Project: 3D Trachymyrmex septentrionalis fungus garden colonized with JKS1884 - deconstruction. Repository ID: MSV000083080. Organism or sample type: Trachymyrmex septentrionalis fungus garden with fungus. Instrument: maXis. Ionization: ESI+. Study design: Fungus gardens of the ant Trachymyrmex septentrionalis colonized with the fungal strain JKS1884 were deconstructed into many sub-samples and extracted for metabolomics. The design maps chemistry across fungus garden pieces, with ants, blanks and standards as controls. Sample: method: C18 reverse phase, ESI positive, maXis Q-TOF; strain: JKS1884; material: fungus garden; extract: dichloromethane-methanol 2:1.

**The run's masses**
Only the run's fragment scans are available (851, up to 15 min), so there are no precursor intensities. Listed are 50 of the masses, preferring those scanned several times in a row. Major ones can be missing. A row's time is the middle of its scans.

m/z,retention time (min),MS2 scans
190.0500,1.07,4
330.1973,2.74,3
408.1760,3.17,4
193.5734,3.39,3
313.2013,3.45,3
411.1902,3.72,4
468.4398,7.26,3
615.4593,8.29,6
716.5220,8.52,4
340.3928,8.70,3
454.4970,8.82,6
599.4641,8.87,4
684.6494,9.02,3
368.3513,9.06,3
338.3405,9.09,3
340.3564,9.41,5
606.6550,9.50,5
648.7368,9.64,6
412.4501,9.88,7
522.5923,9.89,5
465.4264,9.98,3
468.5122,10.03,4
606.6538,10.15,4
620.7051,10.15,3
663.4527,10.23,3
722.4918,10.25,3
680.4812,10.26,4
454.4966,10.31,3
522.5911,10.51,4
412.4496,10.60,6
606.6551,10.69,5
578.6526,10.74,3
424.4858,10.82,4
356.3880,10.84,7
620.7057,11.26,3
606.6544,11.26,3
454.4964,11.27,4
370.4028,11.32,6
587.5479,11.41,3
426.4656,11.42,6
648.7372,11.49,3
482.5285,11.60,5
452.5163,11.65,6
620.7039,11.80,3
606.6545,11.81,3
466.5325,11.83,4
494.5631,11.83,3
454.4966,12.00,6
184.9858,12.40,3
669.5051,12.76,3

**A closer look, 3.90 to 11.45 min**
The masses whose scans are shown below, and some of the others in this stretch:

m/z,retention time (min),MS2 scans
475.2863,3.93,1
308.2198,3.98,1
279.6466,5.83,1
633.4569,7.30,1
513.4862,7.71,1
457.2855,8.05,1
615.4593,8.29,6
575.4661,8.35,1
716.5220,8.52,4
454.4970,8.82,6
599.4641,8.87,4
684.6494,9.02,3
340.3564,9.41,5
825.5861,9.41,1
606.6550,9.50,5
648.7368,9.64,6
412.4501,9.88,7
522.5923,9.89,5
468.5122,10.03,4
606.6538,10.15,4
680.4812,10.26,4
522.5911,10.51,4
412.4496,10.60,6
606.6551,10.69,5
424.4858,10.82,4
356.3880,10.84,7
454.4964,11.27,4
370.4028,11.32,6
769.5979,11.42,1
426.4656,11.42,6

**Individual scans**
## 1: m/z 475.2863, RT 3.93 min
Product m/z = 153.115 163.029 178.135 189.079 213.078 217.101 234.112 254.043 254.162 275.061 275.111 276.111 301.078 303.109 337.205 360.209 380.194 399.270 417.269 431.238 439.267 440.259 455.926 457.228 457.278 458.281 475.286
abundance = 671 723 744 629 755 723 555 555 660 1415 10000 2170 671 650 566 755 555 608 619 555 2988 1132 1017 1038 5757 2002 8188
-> Precursor loses H2O to 457.278, 2 H2O to 439.267.

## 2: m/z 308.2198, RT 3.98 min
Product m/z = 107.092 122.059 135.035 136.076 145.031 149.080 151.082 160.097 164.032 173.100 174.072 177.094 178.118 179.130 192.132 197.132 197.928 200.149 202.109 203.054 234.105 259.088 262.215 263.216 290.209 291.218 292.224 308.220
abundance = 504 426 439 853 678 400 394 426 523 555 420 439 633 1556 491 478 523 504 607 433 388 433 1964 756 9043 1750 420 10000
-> Precursor loses CH2O2 to 262.215.

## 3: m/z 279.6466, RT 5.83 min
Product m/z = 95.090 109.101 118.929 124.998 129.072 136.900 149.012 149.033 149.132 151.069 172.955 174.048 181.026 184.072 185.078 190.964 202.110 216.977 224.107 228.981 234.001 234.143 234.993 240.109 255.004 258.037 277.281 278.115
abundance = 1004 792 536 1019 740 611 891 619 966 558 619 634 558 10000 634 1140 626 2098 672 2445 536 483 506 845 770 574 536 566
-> No confident match or formula.

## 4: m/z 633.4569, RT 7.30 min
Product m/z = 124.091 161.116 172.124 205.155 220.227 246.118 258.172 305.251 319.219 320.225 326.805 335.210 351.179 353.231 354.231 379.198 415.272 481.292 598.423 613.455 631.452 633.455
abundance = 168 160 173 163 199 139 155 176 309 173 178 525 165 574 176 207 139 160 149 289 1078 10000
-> Precursor loses HF to 613.455, H2O + NH3 to 598.423.

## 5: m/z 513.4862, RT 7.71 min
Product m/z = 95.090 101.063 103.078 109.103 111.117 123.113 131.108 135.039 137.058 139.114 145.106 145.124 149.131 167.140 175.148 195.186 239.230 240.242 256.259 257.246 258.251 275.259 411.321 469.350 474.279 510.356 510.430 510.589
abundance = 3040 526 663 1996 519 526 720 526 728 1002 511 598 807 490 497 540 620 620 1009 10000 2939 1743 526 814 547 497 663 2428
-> The ion at 257.246 would be the monomer if this is a proton-bound dimer. Small ions: 131.108 C7H15O2+, 111.117 C8H15+.

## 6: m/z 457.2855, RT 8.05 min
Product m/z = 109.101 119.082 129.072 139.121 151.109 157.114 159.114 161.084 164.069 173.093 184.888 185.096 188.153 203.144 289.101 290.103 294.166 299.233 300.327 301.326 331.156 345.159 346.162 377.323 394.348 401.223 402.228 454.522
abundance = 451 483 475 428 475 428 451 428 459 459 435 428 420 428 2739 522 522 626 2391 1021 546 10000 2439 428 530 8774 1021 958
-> Best ion formula, uncertain: C28H42O3P+. This scan alone may not settle the call.

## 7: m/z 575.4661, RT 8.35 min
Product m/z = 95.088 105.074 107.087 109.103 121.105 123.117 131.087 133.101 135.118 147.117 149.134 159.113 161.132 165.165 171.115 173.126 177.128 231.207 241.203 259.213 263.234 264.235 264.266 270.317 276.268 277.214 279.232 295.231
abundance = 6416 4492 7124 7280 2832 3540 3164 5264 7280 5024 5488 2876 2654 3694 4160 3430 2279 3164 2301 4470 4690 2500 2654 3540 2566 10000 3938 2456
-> Best ion formula, uncertain: C36H63O5+. Much of the strong signal is not assigned to this ion.

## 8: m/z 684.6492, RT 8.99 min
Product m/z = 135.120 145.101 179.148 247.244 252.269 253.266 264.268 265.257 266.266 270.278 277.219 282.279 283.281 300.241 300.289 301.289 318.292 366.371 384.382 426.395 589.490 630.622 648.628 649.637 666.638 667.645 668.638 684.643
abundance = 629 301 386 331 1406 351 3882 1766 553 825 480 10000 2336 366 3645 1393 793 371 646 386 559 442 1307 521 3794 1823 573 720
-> Tentatively the lipid Cer 42:0;O4 (C42H85NO5, [M+H]+).
Annotated peaks: 684.643 = precursor | 666.638 = C42H84NO4+ loss of H2O | 648.628 = C42H82NO3+ loss of 2 H2O | 630.622 = C42H80NO2+ loss of 3 H2O | 301.289 = C22H37+ | 300.289 = C18H38NO2+ | 282.279 = C18H36NO+ | 264.268 = C18H34N+ | 252.269 = C17H34N+

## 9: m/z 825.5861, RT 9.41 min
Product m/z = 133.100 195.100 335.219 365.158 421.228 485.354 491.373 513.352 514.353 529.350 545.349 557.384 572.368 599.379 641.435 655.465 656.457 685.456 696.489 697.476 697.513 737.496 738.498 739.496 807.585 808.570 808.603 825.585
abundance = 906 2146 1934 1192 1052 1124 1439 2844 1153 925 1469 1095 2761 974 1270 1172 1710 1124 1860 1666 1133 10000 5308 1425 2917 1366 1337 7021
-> No confident match or formula.

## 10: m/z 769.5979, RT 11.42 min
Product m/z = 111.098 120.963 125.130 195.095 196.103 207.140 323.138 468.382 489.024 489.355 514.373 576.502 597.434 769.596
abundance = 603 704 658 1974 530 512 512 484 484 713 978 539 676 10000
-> Best ion formula, uncertain: C46H82NaO7+. This scan alone may not settle the call.

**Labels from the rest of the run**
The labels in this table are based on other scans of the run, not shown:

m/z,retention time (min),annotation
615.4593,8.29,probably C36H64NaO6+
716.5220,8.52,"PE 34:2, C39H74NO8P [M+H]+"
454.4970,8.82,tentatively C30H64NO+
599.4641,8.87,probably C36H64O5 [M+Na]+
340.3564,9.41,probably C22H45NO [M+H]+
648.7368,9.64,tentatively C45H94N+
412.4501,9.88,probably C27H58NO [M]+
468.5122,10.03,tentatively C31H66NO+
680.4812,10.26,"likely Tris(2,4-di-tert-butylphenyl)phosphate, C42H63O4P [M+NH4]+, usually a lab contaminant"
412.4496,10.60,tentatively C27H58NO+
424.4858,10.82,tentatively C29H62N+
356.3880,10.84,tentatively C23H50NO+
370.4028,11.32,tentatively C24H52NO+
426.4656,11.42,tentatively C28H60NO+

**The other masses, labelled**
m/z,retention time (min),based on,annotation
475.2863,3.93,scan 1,unknown
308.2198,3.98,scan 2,unknown
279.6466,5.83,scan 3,unknown
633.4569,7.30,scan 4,unknown
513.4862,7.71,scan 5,unknown
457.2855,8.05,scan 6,tentatively C28H42O3P+
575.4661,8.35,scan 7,tentatively C36H63O5+ (the spectrum may be mixed)
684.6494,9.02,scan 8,"tentatively Cer 42:0;O4, C42H85NO5 [M+H]+"
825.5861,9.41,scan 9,unknown
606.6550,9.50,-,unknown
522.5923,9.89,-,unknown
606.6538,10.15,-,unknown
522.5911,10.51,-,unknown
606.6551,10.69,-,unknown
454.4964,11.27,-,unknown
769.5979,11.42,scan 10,tentatively C46H82NaO7+